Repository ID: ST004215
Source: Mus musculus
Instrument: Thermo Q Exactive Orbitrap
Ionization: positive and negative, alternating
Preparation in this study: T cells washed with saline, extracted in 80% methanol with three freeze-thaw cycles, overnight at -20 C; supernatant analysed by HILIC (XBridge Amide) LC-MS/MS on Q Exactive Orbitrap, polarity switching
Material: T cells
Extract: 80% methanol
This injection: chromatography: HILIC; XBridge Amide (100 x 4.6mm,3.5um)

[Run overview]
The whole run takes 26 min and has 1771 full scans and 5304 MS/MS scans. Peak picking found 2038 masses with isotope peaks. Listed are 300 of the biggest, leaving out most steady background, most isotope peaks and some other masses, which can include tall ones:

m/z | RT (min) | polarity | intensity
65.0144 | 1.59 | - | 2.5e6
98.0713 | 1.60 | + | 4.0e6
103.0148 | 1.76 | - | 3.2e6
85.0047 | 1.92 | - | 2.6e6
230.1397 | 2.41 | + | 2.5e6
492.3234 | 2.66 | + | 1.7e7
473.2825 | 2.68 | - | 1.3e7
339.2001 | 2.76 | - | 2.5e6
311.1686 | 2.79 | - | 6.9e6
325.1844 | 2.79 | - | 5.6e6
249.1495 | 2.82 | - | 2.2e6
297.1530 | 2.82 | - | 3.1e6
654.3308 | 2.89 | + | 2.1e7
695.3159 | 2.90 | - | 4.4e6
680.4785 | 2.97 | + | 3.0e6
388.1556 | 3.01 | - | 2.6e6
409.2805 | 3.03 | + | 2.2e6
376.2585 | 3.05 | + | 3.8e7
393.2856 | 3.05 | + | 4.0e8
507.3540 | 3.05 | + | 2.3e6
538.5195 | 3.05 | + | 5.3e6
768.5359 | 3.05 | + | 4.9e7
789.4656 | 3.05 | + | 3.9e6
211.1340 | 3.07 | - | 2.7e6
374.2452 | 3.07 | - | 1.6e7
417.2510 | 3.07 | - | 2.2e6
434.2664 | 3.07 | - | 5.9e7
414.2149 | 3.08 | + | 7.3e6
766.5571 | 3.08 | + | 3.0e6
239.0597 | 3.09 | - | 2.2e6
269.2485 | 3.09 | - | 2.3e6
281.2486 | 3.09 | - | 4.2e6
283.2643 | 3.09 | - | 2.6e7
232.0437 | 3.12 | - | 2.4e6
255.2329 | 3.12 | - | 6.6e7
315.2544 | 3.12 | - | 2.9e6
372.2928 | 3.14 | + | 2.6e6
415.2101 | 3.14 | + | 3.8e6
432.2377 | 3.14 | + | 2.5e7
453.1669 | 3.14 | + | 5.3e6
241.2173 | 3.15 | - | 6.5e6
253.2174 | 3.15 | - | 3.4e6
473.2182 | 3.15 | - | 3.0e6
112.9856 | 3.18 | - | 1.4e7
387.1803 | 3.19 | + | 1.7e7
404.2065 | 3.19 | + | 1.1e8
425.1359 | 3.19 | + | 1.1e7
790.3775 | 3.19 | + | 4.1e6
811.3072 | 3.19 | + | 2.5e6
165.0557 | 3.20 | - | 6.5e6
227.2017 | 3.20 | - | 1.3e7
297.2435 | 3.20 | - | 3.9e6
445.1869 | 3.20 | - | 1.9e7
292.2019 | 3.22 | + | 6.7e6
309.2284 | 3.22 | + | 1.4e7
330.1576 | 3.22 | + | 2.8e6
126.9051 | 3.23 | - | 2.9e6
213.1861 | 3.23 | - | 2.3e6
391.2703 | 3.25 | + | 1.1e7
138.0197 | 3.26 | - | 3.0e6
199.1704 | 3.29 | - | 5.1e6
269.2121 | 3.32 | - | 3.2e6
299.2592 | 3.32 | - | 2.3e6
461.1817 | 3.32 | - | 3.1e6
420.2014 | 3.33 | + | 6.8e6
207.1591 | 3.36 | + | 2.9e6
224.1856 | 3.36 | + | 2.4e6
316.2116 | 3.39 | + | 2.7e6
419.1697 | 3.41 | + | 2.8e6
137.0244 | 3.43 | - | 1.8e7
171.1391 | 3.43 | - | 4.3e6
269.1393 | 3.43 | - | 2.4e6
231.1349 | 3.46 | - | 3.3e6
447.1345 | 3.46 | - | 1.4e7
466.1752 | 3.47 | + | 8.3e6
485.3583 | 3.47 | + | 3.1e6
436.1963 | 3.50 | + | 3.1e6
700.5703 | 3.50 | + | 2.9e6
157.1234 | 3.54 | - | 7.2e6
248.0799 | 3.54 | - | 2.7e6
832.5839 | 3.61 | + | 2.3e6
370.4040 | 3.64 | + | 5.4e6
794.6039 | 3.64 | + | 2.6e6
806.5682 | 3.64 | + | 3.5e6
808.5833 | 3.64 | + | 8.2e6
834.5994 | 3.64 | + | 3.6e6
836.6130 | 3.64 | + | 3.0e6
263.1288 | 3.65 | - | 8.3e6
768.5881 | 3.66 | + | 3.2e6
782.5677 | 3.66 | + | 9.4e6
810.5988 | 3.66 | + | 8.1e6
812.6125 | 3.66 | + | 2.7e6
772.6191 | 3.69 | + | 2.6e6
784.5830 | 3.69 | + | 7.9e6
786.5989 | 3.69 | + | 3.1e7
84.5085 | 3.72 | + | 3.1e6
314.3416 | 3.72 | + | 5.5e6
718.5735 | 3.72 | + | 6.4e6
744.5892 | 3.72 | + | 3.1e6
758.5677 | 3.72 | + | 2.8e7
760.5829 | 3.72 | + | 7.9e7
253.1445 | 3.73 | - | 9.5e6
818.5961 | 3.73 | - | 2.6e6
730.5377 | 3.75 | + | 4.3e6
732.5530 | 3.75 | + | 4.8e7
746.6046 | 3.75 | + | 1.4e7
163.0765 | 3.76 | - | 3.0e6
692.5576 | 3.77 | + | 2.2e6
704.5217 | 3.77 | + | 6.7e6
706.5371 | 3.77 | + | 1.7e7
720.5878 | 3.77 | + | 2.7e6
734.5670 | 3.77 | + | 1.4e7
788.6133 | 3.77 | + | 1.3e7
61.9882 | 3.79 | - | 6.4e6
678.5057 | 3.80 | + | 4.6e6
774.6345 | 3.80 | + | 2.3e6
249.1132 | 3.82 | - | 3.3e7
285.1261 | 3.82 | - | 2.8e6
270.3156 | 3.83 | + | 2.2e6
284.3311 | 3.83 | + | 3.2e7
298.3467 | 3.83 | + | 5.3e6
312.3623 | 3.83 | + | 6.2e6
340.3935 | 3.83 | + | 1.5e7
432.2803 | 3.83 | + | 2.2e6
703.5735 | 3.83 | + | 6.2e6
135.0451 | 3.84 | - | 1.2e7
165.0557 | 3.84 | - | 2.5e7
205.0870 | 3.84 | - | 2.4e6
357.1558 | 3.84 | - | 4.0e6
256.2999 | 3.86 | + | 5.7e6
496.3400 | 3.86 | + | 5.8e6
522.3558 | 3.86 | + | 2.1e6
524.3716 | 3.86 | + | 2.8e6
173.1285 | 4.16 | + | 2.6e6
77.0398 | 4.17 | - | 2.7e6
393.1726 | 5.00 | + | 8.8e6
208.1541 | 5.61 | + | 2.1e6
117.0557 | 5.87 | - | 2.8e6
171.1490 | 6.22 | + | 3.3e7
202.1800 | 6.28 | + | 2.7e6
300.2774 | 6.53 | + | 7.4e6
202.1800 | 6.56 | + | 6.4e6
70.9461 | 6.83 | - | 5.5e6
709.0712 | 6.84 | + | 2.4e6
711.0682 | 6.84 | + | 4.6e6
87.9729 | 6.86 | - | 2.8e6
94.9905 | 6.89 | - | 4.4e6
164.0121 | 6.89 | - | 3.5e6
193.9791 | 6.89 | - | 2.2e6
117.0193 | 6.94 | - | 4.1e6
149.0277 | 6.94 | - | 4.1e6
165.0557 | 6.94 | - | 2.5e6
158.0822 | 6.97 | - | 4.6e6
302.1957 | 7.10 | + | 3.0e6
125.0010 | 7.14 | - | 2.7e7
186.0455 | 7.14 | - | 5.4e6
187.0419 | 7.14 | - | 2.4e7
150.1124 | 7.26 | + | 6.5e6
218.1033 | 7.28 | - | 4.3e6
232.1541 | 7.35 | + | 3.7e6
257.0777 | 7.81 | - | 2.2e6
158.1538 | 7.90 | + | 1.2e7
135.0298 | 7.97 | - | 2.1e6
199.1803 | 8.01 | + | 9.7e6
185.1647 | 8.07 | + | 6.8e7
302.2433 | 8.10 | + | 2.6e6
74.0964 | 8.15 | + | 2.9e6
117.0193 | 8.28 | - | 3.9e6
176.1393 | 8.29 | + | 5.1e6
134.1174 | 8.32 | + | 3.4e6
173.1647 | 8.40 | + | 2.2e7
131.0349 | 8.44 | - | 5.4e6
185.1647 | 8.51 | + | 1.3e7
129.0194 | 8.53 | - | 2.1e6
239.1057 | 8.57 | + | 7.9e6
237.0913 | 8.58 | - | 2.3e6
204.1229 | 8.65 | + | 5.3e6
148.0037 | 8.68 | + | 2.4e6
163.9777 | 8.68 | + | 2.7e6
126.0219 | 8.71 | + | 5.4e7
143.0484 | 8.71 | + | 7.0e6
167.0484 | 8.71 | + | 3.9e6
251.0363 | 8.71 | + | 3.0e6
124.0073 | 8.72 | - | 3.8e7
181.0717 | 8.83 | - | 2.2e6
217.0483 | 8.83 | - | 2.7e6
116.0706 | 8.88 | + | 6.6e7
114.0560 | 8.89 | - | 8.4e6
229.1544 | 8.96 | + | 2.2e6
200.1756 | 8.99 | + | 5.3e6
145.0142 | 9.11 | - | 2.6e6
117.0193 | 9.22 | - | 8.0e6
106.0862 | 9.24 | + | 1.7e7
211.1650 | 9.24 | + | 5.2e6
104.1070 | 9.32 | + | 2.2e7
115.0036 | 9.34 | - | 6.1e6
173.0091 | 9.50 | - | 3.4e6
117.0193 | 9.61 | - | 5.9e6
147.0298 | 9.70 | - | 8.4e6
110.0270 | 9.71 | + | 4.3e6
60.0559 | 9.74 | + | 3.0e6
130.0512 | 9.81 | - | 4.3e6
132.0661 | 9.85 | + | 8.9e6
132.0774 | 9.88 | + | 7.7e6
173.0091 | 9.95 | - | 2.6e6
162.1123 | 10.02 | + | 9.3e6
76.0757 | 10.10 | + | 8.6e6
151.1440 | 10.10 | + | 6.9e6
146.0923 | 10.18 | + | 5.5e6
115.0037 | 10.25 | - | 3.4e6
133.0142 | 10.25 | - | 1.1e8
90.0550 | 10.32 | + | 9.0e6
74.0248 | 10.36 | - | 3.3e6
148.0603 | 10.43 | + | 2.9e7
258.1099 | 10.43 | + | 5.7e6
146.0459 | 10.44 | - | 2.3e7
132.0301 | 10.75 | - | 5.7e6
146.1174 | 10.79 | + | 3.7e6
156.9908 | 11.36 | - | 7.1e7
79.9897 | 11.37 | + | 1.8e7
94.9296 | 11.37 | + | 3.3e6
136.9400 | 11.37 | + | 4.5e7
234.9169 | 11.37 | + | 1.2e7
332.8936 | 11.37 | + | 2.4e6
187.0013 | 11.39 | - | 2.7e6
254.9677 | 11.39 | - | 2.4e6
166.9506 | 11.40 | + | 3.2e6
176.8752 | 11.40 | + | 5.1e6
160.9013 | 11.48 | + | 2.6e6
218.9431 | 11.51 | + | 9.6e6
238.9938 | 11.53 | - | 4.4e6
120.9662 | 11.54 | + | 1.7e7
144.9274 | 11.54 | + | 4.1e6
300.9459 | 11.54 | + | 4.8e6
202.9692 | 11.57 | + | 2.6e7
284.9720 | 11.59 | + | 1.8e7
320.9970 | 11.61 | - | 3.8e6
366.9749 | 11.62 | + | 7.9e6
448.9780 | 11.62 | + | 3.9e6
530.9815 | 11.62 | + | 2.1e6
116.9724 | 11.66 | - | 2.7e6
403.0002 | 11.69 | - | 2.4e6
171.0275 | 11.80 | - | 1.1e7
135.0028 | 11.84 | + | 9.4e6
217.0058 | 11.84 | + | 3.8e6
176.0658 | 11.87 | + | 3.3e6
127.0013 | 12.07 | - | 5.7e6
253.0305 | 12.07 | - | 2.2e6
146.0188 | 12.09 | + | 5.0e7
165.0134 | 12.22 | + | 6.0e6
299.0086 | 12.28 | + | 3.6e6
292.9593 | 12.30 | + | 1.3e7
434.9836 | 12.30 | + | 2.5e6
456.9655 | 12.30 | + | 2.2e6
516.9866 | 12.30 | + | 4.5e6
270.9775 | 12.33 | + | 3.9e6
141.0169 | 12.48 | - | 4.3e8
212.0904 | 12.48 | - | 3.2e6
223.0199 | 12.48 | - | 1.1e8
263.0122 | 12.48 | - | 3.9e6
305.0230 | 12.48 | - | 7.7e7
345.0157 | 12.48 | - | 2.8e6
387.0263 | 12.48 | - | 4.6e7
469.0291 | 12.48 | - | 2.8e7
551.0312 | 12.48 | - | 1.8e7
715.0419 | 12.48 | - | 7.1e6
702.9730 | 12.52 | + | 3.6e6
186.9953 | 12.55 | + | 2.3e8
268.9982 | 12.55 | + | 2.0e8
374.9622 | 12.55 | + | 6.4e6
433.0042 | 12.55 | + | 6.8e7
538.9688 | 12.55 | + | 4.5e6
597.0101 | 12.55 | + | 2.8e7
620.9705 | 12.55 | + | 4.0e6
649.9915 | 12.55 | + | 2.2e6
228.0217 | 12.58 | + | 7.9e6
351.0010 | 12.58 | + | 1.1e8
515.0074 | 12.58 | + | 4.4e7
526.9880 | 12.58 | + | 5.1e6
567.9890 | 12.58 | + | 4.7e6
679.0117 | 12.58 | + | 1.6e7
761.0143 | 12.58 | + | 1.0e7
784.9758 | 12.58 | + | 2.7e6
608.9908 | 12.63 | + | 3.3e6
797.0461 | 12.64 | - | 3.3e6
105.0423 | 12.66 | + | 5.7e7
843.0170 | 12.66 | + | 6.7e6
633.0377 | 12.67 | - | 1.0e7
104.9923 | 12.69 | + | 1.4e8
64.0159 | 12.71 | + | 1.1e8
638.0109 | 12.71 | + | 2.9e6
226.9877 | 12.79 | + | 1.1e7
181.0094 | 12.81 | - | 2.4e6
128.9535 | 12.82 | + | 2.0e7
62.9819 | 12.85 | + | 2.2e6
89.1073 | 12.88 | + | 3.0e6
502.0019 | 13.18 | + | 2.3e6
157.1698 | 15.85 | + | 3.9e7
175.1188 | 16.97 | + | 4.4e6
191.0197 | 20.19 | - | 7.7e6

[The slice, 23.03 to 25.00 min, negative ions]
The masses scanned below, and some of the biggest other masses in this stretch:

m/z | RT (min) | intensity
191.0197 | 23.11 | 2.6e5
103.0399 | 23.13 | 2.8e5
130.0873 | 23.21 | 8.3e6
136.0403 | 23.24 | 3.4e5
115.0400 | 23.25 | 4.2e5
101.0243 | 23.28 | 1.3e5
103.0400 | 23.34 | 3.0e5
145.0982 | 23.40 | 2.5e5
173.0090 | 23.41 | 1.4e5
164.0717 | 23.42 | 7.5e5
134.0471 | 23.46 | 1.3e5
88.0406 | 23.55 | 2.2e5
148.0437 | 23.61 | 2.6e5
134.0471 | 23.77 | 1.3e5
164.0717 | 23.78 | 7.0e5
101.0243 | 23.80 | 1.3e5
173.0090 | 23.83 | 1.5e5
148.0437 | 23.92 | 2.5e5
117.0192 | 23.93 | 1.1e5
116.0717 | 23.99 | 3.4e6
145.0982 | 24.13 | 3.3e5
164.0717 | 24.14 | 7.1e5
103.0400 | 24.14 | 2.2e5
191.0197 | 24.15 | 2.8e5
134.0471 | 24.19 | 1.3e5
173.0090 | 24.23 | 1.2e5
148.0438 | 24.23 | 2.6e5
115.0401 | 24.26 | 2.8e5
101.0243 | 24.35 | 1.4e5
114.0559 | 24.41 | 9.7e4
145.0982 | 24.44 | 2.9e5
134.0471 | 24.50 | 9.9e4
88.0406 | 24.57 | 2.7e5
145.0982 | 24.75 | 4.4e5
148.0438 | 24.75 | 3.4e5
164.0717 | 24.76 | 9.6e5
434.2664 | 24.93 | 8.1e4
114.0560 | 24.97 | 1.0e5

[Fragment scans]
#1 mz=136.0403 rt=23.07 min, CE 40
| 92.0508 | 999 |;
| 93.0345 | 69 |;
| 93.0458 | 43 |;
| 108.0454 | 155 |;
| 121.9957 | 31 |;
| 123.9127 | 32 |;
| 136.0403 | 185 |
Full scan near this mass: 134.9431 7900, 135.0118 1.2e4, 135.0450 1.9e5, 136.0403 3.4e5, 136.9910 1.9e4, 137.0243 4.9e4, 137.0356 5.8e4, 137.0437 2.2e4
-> Likely formula C7H7NO2 ([M-H]-, ion C7H6NO2-).
Ranked candidates for C7H7NO2 [M-H]-: 0.05 2-Aminobenzoic acid, Nc1ccccc1C(=O)O; 0.03 N-hydroxy-N-phenylformamide, O=CN(O)c1ccccc1; 0.03 4-aminobenzoic acid, Nc1ccc(C(=O)O)cc1; 0.89 not listed
Peak formulas, by exact mass: 92.0508 = C6H6N- (loss of CO2); 93.0345 = C6H5O- (loss of HNCO); 108.0454 = C6H6NO- (loss of CO); 136.0403 = precursor

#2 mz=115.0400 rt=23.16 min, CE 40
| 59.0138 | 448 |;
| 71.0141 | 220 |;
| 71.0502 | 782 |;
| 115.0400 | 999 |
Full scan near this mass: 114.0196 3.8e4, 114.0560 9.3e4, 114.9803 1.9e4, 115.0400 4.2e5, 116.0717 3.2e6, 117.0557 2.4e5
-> Likely formula C5H8O3 ([M-H]-, ion C5H7O3-).
Ranked candidates for C5H8O3 [M-H]-: 0.15 5-oxopentanoate, O=CCCCC(=O)O; 0.03 4-hydroxypent-2-enoic acid, CC(O)C=CC(=O)O; 0.82 not listed
Peak formulas, by exact mass: 59.0138 = C2H3O2- (loss of C3H4O); 71.0141 = C3H3O2- (loss of C2H4O); 71.0502 = C4H7O- (loss of CO2); 115.0400 = precursor

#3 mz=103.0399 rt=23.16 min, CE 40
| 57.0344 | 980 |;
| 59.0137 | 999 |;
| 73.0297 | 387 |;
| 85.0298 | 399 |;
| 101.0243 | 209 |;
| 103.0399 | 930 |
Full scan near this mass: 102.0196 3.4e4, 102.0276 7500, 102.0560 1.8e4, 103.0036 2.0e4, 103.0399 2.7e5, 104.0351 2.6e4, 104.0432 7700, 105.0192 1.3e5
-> Ion formula C4H7O3-; adduct and structure open.
Peak formulas, by exact mass: 57.0344 = C3H5O- (loss of CH2O2); 59.0137 = C2H3O2- (loss of C2H4O); 73.0297 = C3H5O2- (loss of CH2O); 85.0298 = C4H5O2- (loss of H2O); 103.0399 = precursor

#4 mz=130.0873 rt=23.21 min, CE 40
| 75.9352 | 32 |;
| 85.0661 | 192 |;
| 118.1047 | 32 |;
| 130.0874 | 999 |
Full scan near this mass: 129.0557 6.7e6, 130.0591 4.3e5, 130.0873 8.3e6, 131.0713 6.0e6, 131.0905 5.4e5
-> Ion formula C6H12NO2-; adduct and structure open.
Peak formulas, by exact mass: 85.0661 = C5H9O- (loss of CH3NO); 130.0874 = precursor

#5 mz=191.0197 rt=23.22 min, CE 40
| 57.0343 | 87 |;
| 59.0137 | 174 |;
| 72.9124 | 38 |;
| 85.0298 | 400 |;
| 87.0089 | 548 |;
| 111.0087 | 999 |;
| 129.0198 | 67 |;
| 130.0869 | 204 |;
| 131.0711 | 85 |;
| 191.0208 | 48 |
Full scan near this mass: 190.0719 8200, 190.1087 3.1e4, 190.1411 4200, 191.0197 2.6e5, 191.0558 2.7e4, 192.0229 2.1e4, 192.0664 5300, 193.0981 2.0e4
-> Neutral formula C6H8O7 ([M-H]-); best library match Citric acid, SMILES C(C(=O)O)C(O)(CC(=O)O)C(=O)O.
Peak formulas, by exact mass: 57.0343 = C3H5O-; 59.0137 = C2H3O2- acetate or sugar cross-ring ion; 85.0298 = C4H5O2-; 87.0089 = C3H3O3-; 111.0087 = C5H3O3- (loss of CH4O4); 129.0198 = C5H5O4- (loss of CH2O3); 191.0208 = precursor

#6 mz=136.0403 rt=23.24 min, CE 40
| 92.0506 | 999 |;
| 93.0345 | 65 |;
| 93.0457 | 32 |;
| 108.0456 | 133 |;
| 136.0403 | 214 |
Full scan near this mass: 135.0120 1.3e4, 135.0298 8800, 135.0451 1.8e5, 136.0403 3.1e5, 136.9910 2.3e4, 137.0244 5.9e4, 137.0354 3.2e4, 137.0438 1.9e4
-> Likely formula C7H7NO2 ([M-H]-, ion C7H6NO2-).
Ranked candidates for C7H7NO2 [M-H]-: 0.05 2-Aminobenzoic acid, Nc1ccccc1C(=O)O; 0.03 N-hydroxy-N-phenylformamide, O=CN(O)c1ccccc1; 0.03 4-aminobenzoic acid, Nc1ccc(C(=O)O)cc1; 0.89 not listed
Peak formulas, by exact mass: 92.0506 = C6H6N- (loss of CO2); 93.0345 = C6H5O- (loss of HNCO); 108.0456 = C6H6NO- (loss of CO); 136.0403 = precursor

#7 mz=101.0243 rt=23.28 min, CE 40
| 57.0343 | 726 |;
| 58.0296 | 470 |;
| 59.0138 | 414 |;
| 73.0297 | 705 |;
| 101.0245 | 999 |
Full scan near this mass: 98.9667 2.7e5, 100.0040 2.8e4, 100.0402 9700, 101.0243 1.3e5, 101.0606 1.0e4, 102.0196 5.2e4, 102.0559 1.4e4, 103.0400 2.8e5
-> Likely formula C4H6O3 ([M-H]-, ion C4H5O3-).
Ranked candidates for C4H6O3 [M-H]-: 0.36 2-Oxobutyric acid, CCC(=O)C(=O)O; 0.06 Methylmalonic acid semialdehyde, CC(C=O)C(=O)O; 0.05 Methyl pyruvate, COC(=O)C(C)=O; 0.04 3-hydroxybut-2-enoic acid, CC(O)=CC(=O)O; 0.03 1-hydroxybutane-2,3-dione, CC(=O)C(=O)CO (in silico); 0.46 not listed
Peak formulas, by exact mass: 57.0343 = C3H5O- (loss of CO2); 59.0138 = C2H3O2- (loss of C2H2O); 73.0297 = C3H5O2- (loss of CO); 101.0245 = precursor

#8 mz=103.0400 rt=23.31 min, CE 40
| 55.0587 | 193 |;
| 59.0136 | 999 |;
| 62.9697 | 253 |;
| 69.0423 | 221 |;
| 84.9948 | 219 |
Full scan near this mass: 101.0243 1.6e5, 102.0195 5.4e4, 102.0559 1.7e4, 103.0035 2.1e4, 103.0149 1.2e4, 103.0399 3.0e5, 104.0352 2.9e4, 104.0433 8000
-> Ion formula C4H7O3-; adduct and structure open.
Peak formulas, by exact mass: 59.0136 = C2H3O2- (loss of C2H4O)

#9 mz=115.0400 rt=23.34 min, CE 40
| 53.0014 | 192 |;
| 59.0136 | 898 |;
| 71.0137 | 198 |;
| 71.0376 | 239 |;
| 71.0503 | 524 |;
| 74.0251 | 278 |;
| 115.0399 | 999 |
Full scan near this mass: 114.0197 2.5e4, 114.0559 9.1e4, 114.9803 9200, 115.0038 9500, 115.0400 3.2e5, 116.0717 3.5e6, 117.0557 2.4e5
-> Likely formula C5H8O3 ([M-H]-, ion C5H7O3-).
Ranked candidates for C5H8O3 [M-H]-: 0.34 5-oxopentanoate, O=CCCCC(=O)O; 0.66 not listed
Peak formulas, by exact mass: 59.0136 = C2H3O2- (loss of C3H4O); 71.0137 = C3H3O2- (loss of C2H4O); 71.0503 = C4H7O- (loss of CO2); 115.0399 = precursor

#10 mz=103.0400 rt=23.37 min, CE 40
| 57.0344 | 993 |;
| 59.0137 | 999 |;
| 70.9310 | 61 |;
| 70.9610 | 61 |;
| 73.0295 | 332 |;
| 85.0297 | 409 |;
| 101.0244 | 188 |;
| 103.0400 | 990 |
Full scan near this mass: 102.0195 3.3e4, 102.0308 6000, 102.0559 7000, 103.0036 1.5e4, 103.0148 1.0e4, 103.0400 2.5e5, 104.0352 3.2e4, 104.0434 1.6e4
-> Ion formula C4H7O3-; adduct and structure open.
Peak formulas, by exact mass: 57.0344 = C3H5O- (loss of CH2O2); 59.0137 = C2H3O2- (loss of C2H4O); 73.0295 = C3H5O2- (loss of CH2O); 85.0297 = C4H5O2- (loss of H2O); 103.0400 = precursor

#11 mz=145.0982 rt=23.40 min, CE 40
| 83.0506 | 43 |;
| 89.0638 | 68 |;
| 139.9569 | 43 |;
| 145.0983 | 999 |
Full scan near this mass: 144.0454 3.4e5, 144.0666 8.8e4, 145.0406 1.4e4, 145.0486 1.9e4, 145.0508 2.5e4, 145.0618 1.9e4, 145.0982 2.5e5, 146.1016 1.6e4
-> Likely formula C6H14N2O2 ([M-H]-, ion C6H13N2O2-).

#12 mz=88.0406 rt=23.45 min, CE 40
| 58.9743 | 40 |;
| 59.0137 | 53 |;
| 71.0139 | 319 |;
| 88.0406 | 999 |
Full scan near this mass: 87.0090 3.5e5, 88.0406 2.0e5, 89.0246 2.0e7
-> Likely formula C3H7NO2 ([M-H]-, ion C3H6NO2-).
Ranked candidates for C3H7NO2 [M-H]-: 0.30 Alanine, CC(N)C(=O)O; 0.04 beta-Alanine, NCCC(=O)O; 0.66 not listed
Peak formulas, by exact mass: 59.0137 = C2H3O2- (loss of CH3N); 71.0139 = C3H3O2- (loss of NH3); 88.0406 = precursor

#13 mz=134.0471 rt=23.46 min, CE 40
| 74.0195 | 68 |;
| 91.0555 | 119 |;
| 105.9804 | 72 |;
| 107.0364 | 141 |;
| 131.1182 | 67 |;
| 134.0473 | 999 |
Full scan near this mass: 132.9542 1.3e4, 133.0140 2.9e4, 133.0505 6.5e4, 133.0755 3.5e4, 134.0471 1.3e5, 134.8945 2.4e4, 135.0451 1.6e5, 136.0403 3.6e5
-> Ion formula C5H4N5-; adduct and structure open.

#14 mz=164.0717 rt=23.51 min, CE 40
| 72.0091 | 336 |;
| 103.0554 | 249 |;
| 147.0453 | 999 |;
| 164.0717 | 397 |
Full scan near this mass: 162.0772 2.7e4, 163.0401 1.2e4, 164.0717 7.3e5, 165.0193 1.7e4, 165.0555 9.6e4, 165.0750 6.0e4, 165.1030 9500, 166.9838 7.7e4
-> Likely Phenylalanine, NC(Cc1ccccc1)C(=O)O (C9H11NO2, [M-H]-).
Ranked candidates for C9H11NO2 [M-H]-: 0.74 Phenylalanine, NC(Cc1ccccc1)C(=O)O; 0.26 not listed
Peak formulas, by exact mass: 72.0091 = C2H2NO2- (loss of C7H8); 103.0554 = C8H7- (loss of CH3NO2); 147.0453 = C9H7O2- (loss of NH3); 164.0717 = precursor

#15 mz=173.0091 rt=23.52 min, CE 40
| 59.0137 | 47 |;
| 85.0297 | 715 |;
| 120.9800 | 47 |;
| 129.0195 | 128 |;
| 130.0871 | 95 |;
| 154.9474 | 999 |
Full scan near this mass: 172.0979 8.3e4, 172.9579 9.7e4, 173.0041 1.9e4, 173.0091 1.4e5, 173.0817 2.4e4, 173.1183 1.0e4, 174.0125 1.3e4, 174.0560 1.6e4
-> Likely Aconitic acid, O=C(O)C=C(CC(=O)O)C(=O)O (C6H6O6, [M-H]-). Some main peaks are unassigned, so the spectrum may be mixed. The spectrum may be mixed.

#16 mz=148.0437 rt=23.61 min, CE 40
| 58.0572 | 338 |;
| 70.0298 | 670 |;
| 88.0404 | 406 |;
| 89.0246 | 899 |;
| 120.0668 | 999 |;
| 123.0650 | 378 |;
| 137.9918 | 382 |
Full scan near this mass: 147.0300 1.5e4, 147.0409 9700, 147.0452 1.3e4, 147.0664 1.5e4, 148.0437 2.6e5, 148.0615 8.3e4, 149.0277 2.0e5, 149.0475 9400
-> Best ion formula, uncertain: C5H10NO2S-. Some main peaks are unassigned, so the spectrum may be mixed.

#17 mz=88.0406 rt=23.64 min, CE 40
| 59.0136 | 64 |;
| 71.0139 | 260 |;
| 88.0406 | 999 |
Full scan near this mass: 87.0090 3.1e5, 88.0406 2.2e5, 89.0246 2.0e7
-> [M-H]- of C3H7NO2; a weak lead is Alanine, CC(N)C(=O)O or something close to it. Class: Carboxylic acids and derivatives.
Ranked candidates for C3H7NO2 [M-H]-: 0.41 Alanine, CC(N)C(=O)O; 0.06 beta-Alanine, NCCC(=O)O; 0.53 not listed
Peak formulas, by exact mass: 59.0136 = C2H3O2- (loss of CH3N); 71.0139 = C3H3O2- (loss of NH3); 88.0406 = precursor

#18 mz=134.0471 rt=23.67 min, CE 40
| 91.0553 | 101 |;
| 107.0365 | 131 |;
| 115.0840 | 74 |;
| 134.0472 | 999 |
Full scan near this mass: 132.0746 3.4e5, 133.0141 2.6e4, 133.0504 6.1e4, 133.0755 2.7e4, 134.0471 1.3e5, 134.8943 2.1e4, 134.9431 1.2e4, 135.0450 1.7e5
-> Ion formula C5H4N5-; adduct and structure open.

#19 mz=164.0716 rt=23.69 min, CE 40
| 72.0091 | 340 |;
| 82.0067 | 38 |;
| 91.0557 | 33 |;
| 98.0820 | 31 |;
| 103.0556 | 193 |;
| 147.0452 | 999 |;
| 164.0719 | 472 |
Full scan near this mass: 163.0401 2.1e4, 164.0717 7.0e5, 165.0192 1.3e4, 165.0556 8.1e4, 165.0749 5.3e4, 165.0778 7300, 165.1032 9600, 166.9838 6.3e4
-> Likely Phenylalanine, NC(Cc1ccccc1)C(=O)O (C9H11NO2, [M-H]-).
Ranked candidates for C9H11NO2 [M-H]-: 0.74 Phenylalanine, NC(Cc1ccccc1)C(=O)O; 0.26 not listed
Peak formulas, by exact mass: 72.0091 = C2H2NO2- (loss of C7H8); 103.0556 = C8H7- (loss of CH3NO2); 147.0452 = C9H7O2- (loss of NH3); 164.0719 = precursor

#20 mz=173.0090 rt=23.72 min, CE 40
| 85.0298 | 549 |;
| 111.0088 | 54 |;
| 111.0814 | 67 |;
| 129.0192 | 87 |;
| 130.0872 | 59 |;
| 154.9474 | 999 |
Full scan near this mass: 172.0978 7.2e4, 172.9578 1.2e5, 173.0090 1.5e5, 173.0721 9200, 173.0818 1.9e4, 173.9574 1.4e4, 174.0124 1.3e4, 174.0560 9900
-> [M-H]- of C6H6O6; best candidate, uncertain: Aconitic acid, O=C(O)C=C(CC(=O)O)C(=O)O. Some main peaks are unassigned, so the spectrum may be mixed. The spectrum may be mixed.

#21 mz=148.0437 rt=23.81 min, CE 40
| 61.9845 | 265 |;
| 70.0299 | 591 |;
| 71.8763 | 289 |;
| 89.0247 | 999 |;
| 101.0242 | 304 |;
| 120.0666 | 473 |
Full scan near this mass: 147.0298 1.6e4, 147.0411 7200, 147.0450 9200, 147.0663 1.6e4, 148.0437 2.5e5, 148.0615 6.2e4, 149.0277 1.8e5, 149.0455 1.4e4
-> Best ion formula, uncertain: C5H10NO2S-. A better scan would help confirm this. Some main peaks are unassigned, so the spectrum may be mixed.

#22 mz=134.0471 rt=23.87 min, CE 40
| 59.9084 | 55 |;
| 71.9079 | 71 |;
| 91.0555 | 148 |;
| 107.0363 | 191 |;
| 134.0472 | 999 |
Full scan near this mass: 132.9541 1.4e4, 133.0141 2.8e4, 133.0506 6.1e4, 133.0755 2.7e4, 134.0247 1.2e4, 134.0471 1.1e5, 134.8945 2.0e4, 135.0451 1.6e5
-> Ion formula C5H4N5-; adduct and structure open.

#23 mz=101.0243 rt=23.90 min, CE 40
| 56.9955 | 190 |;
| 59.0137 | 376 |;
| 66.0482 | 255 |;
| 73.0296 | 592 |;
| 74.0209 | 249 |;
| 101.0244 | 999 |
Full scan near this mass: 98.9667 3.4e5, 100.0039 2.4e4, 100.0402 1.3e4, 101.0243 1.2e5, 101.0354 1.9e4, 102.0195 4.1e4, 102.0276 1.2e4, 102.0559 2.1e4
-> Likely formula C4H6O3 ([M-H]-, ion C4H5O3-).
Ranked candidates for C4H6O3 [M-H]-: 0.10 C=C(O)C(=O)CO (in silico); 0.07 2,3-dihydroxybut-3-enal, C=C(O)C(O)C=O; 0.04 4-hydroxy-3-oxobutanal, O=CCC(=O)CO; 0.79 not listed
Peak formulas, by exact mass: 59.0137 = C2H3O2- (loss of C2H2O); 73.0296 = C3H5O2- (loss of CO); 101.0244 = precursor

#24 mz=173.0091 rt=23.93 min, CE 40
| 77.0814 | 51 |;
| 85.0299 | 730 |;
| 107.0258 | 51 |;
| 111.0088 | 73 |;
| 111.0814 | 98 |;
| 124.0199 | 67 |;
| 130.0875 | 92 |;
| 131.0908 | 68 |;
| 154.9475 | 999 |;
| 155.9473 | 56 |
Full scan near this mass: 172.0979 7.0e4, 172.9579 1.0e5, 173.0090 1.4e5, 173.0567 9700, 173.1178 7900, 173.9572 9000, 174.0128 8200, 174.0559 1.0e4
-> Ion formula C6H5O6-; adduct and structure open. A better scan would help confirm this. Some main peaks are unassigned, so the spectrum may be mixed. The spectrum may be mixed.

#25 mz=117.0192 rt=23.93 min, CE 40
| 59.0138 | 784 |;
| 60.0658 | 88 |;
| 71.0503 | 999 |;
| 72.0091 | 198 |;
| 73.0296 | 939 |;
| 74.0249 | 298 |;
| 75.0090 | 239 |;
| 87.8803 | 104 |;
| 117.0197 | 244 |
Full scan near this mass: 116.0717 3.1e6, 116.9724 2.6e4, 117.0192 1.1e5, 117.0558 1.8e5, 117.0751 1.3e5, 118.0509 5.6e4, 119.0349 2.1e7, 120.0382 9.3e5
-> Ion formula C4H5O4-; adduct and structure open. The spectrum may be mixed.
Peak formulas, by exact mass: 59.0138 = C2H3O2- (loss of C2H2O2); 73.0296 = C3H5O2- (loss of CO2); 75.0090 = C2H3O3- (loss of C2H2O); 117.0197 = precursor

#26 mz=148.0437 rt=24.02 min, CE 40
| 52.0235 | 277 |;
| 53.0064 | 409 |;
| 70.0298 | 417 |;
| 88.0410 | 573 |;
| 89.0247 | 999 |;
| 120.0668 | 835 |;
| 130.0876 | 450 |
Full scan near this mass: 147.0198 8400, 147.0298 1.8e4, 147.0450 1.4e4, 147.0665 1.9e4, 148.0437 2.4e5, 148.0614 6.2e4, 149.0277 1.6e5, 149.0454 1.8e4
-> Best ion formula, uncertain: C5H10NO2S-. A better scan would help confirm this. Some main peaks are unassigned, so the spectrum may be mixed.

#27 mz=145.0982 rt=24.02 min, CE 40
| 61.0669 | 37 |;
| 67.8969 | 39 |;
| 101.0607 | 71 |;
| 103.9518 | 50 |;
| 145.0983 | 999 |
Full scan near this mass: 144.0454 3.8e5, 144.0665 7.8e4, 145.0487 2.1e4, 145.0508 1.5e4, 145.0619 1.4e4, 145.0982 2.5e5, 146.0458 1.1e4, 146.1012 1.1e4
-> Likely formula C6H14N2O2 ([M-H]-, ion C6H13N2O2-).
Peak formulas, by exact mass: 61.0669 = C3H9O- (loss of C3H4N2O); 101.0607 = C5H9O2- (loss of CH4N2); 145.0983 = precursor

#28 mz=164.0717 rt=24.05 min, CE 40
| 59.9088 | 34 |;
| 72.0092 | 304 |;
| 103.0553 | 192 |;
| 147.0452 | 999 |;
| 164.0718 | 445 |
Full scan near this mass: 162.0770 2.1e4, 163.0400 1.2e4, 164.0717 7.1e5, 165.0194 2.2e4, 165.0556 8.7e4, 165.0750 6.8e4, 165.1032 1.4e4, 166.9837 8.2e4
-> Likely Phenylalanine, NC(Cc1ccccc1)C(=O)O (C9H11NO2, [M-H]-).
Ranked candidates for C9H11NO2 [M-H]-: 0.74 Phenylalanine, NC(Cc1ccccc1)C(=O)O; 0.26 not listed
Peak formulas, by exact mass: 72.0092 = C2H2NO2- (loss of C7H8); 103.0553 = C8H7- (loss of CH3NO2); 147.0452 = C9H7O2- (loss of NH3); 164.0718 = precursor

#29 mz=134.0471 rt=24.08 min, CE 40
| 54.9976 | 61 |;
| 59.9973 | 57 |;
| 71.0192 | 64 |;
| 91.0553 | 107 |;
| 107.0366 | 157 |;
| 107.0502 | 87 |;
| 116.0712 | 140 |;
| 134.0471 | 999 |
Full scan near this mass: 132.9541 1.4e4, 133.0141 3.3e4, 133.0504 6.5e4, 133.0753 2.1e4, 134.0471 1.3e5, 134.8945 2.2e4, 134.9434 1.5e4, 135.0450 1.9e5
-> Ion formula C5H4N5-; adduct and structure open.

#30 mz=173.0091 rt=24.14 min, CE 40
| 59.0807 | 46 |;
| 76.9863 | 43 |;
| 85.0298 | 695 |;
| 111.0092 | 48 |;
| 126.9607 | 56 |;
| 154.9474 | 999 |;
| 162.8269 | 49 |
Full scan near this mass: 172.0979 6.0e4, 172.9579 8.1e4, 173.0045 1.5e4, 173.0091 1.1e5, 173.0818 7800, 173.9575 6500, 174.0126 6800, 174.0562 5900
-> Ion formula C6H5O6-; adduct and structure open. A better scan would help confirm this. Some main peaks are unassigned, so the spectrum may be mixed.

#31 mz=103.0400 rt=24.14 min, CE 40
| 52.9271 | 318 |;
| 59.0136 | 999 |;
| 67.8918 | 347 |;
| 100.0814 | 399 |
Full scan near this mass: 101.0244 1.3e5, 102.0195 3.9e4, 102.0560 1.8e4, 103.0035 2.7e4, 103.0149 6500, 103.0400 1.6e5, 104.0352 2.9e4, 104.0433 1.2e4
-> Ion formula C4H7O3-; adduct and structure open. Some main peaks are unassigned, so the spectrum may be mixed.

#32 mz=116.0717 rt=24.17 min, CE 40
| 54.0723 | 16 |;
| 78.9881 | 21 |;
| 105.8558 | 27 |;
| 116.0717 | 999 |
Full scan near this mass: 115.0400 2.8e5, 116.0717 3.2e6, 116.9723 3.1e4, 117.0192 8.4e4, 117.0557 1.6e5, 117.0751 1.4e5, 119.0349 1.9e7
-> Best ion formula, uncertain: C5H10NO2-.

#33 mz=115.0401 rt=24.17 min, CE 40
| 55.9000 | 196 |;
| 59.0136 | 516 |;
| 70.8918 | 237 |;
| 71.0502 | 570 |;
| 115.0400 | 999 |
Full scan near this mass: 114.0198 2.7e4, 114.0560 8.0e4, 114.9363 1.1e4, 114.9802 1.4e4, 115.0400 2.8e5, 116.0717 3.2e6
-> Likely formula C5H8O3 ([M-H]-, ion C5H7O3-).
Ranked candidates for C5H8O3 [M-H]-: 0.26 4-hydroxypent-2-enoic acid, CC(O)C=CC(=O)O; 0.13 5-oxopentanoate, O=CCCCC(=O)O; 0.09 3-hydroxypent-2-enoic acid, CCC(O)=CC(=O)O; 0.04 alpha-Ketoisovaleric acid, CC(C)C(=O)C(=O)O; 0.48 not listed
Peak formulas, by exact mass: 59.0136 = C2H3O2- (loss of C3H4O); 71.0502 = C4H7O- (loss of CO2); 115.0400 = precursor

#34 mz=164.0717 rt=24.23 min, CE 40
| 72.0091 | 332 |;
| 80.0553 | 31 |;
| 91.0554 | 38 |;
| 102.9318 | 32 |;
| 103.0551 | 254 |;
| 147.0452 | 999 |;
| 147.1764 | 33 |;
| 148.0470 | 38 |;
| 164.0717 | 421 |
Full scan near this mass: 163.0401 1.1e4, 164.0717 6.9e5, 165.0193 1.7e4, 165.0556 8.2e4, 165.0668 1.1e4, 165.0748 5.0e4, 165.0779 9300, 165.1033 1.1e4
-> Likely Phenylalanine, NC(Cc1ccccc1)C(=O)O (C9H11NO2, [M-H]-).
Ranked candidates for C9H11NO2 [M-H]-: 0.74 Phenylalanine, NC(Cc1ccccc1)C(=O)O; 0.26 not listed
Peak formulas, by exact mass: 72.0091 = C2H2NO2- (loss of C7H8); 103.0551 = C8H7- (loss of CH3NO2); 147.0452 = C9H7O2- (loss of NH3); 164.0717 = precursor

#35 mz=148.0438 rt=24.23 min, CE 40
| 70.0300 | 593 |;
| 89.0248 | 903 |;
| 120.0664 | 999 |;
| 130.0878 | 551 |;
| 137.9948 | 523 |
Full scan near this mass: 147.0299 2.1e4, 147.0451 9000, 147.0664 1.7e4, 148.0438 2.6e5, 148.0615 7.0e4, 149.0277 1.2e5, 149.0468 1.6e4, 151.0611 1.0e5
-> Best ion formula, uncertain: C5H10NO2S-. A better scan would help confirm this. Some main peaks are unassigned, so the spectrum may be mixed.

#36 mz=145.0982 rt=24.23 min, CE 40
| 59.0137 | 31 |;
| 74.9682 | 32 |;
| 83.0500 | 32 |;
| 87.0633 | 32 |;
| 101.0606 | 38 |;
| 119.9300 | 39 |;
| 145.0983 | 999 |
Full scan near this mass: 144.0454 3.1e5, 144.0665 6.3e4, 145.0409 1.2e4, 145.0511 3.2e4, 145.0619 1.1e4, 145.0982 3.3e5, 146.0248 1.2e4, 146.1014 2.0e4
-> Best ion formula, uncertain: C6H13N2O2-.

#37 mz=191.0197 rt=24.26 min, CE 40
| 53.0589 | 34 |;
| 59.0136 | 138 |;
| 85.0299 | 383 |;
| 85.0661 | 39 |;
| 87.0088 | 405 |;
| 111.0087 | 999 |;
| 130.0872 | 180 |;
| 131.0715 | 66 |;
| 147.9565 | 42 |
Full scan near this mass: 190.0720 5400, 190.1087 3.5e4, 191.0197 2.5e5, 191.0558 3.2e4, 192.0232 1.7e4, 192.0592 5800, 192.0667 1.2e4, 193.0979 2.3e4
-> Likely Citric acid, O=C(O)CC(O)(CC(=O)O)C(=O)O (C6H8O7, [M-H]-).
Ranked candidates for C6H8O7 [M-H]-: 0.79 Citric acid, O=C(O)CC(O)(CC(=O)O)C(=O)O; 0.21 not listed
Peak formulas, by exact mass: 59.0136 = C2H3O2- acetate or sugar cross-ring ion; 85.0299 = C4H5O2-; 87.0088 = C3H3O3-; 111.0087 = C5H3O3- (loss of CH4O4)

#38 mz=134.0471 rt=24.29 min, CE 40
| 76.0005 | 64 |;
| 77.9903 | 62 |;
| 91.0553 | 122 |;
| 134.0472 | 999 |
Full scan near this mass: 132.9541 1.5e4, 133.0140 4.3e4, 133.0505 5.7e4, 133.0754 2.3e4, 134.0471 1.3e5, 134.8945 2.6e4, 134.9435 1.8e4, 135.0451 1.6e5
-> Best ion formula, uncertain: C5H4N5-.

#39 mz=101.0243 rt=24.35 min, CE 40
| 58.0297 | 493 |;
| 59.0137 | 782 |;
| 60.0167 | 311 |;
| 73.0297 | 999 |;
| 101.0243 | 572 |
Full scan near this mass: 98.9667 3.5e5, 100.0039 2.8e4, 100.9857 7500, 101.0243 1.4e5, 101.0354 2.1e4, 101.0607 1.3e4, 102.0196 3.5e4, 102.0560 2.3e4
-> Likely formula C4H6O3 ([M-H]-, ion C4H5O3-).
Ranked candidates for C4H6O3 [M-H]-: 0.07 Acetic anhydride, CC(=O)OC(C)=O; 0.05 2-methylprop-2-eneperoxoic acid, C=C(C)C(=O)OO; 0.88 not listed
Peak formulas, by exact mass: 59.0137 = C2H3O2- (loss of C2H2O); 73.0297 = C3H5O2- (loss of CO); 101.0243 = precursor

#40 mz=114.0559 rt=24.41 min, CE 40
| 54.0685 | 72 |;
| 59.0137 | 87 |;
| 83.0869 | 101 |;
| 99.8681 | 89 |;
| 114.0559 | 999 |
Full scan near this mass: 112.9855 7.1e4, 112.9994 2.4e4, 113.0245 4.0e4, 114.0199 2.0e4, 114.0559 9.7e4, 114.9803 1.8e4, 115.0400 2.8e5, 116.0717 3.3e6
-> Likely formula C5H9NO2 ([M-H]-, ion C5H8NO2-).

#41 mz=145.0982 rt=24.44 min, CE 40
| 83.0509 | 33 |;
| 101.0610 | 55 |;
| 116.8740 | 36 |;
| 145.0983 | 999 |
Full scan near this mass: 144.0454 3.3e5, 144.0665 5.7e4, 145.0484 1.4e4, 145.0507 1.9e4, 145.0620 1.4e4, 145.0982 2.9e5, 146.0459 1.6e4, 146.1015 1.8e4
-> Likely formula C6H14N2O2 ([M-H]-, ion C6H13N2O2-).
Peak formulas, by exact mass: 83.0509 = C5H7O- (loss of CH6N2O); 101.0610 = C5H9O2- (loss of CH4N2); 145.0983 = precursor

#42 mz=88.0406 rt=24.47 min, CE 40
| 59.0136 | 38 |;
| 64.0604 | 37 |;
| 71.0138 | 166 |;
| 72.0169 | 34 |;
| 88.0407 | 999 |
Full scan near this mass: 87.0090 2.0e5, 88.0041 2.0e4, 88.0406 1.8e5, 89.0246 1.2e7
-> Likely formula C3H7NO2 ([M-H]-, ion C3H6NO2-).
Ranked candidates for C3H7NO2 [M-H]-: 0.48 beta-Alanine, NCCC(=O)O; 0.52 not listed
Peak formulas, by exact mass: 59.0136 = C2H3O2- (loss of CH3N); 71.0138 = C3H3O2- (loss of NH3); 88.0407 = precursor

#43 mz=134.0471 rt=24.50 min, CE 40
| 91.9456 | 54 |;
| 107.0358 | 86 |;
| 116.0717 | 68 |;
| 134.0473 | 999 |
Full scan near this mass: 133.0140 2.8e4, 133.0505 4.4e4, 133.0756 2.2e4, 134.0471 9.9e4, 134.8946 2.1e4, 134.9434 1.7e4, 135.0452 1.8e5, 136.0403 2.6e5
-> Ion formula C5H4N5-; adduct and structure open.

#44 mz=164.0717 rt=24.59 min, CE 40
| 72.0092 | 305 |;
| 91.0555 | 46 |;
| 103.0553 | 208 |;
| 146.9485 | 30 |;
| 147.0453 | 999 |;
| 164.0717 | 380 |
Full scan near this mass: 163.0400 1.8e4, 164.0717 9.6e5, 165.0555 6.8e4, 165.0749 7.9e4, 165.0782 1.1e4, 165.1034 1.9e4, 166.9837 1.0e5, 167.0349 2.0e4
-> Likely Phenylalanine, NC(Cc1ccccc1)C(=O)O (C9H11NO2, [M-H]-). Class: Carboxylic acids and derivatives.
Ranked candidates for C9H11NO2 [M-H]-: 0.74 Phenylalanine, NC(Cc1ccccc1)C(=O)O; 0.26 not listed
Peak formulas, by exact mass: 72.0092 = C2H2NO2- (loss of C7H8); 91.0555 = C7H7- (loss of C2H3NO2); 103.0553 = C8H7- (loss of CH3NO2); 147.0453 = C9H7O2- (loss of NH3); 164.0717 = precursor

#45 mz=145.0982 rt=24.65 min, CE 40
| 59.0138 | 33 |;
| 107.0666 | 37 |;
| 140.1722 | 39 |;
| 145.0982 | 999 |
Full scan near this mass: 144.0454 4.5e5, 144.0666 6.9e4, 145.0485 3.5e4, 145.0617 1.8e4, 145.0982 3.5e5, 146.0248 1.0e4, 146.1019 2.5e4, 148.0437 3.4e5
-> Best ion formula, uncertain: C6H13N2O2-.

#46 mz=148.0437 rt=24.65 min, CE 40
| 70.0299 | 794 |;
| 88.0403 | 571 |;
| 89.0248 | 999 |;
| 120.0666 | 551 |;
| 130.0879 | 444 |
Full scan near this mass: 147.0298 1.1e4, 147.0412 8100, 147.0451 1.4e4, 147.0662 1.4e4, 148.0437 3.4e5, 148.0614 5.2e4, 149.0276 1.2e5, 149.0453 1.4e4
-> Best ion formula, uncertain: C5H10NO2S-. A better scan would help confirm this. Some main peaks are unassigned, so the spectrum may be mixed.

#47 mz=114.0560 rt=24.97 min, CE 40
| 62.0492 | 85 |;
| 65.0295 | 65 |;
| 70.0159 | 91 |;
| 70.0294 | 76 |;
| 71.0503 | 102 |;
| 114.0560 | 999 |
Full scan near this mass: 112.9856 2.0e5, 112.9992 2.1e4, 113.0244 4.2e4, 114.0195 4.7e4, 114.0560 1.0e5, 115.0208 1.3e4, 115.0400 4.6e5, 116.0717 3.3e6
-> Likely formula C5H9NO2 ([M-H]-, ion C5H8NO2-).

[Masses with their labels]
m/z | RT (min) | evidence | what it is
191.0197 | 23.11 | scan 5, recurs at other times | putatively Citric acid, C6H8O7 [M-H]- (perhaps background, or a peak's tail)
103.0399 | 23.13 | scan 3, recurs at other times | C4H7O3- (perhaps background, or a peak's tail)
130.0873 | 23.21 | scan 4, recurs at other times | C6H12NO2- (perhaps background, or a peak's tail)
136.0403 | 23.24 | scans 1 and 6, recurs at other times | probably C7H7NO2 [M-H]- (perhaps background, or a peak's tail)
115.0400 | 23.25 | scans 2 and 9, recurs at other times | probably C5H8O3 [M-H]- (perhaps background, or a peak's tail)
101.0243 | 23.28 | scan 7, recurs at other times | probably C4H6O3 [M-H]- (perhaps background, or a peak's tail)
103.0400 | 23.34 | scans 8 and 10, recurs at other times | C4H7O3- (perhaps background, or a peak's tail)
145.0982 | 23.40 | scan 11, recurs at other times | probably C6H14N2O2 [M-H]- (perhaps background, or a peak's tail)
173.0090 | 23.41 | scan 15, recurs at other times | likely Aconitic acid, C6H6O6 [M-H]- (the spectrum may be mixed) (perhaps background, or a peak's tail)
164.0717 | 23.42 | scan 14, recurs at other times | likely Phenylalanine, C9H11NO2 [M-H]- (perhaps background, or a peak's tail)
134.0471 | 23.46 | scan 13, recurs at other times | probably C5H4N5- (perhaps background, or a peak's tail)
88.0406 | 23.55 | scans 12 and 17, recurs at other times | tentatively Alanine or an isomer, C3H7NO2 [M-H]- (perhaps background, or a peak's tail)
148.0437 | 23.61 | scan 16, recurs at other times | tentatively C5H10NO2S- (the spectrum may be mixed) (perhaps background, or a peak's tail)
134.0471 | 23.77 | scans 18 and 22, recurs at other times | probably C5H4N5- (perhaps background, or a peak's tail)
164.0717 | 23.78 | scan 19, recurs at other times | likely Phenylalanine, C9H11NO2 [M-H]- (perhaps background, or a peak's tail)
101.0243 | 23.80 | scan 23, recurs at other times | probably C4H6O3 [M-H]- (perhaps background, or a peak's tail)
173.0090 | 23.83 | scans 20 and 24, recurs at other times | tentatively Aconitic acid, C6H6O6 [M-H]- (the spectrum may be mixed) (perhaps background, or a peak's tail)
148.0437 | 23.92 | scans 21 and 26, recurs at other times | tentatively C5H10NO2S- (the spectrum may be mixed) (perhaps background, or a peak's tail)
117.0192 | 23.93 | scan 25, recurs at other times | C4H5O4- (the spectrum may be mixed) (perhaps background, or a peak's tail)
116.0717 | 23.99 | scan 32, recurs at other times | tentatively C5H10NO2- (perhaps background, or a peak's tail)
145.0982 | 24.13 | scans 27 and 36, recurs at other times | probably C6H14N2O2 [M-H]- (perhaps background, or a peak's tail)
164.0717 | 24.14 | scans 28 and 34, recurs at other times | likely Phenylalanine, C9H11NO2 [M-H]- (perhaps background, or a peak's tail)
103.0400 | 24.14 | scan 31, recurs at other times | probably C4H7O3- (the spectrum may be mixed) (perhaps background, or a peak's tail)
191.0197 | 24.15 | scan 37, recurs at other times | likely Citric acid, C6H8O7 [M-H]- (perhaps background, or a peak's tail)
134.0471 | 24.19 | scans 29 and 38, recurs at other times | probably C5H4N5- (perhaps background, or a peak's tail)
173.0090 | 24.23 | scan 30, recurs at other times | probably C6H5O6- (the spectrum may be mixed) (perhaps background, or a peak's tail)
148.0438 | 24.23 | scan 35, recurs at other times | tentatively C5H10NO2S- (the spectrum may be mixed) (perhaps background, or a peak's tail)
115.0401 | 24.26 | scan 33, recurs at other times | probably C5H8O3 [M-H]- (perhaps background, or a peak's tail)
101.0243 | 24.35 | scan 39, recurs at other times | probably C4H6O3 [M-H]- (perhaps background, or a peak's tail)
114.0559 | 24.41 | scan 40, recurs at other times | probably C5H9NO2 [M-H]- (perhaps background, or a peak's tail)
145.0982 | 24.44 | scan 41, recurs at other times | probably C6H14N2O2 [M-H]- (perhaps background, or a peak's tail)
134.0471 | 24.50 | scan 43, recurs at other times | probably C5H4N5- (perhaps background, or a peak's tail)
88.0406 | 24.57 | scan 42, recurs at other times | probably C3H7NO2 [M-H]- (perhaps background, or a peak's tail)
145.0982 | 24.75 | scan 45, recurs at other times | tentatively C6H13N2O2- (perhaps background, or a peak's tail)
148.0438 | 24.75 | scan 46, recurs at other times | tentatively C5H10NO2S- (the spectrum may be mixed) (perhaps background, or a peak's tail)
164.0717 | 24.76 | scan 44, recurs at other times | likely Phenylalanine, C9H11NO2 [M-H]- (perhaps background, or a peak's tail)
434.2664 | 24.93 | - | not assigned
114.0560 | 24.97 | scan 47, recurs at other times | probably C5H9NO2 [M-H]- (perhaps background, or a peak's tail)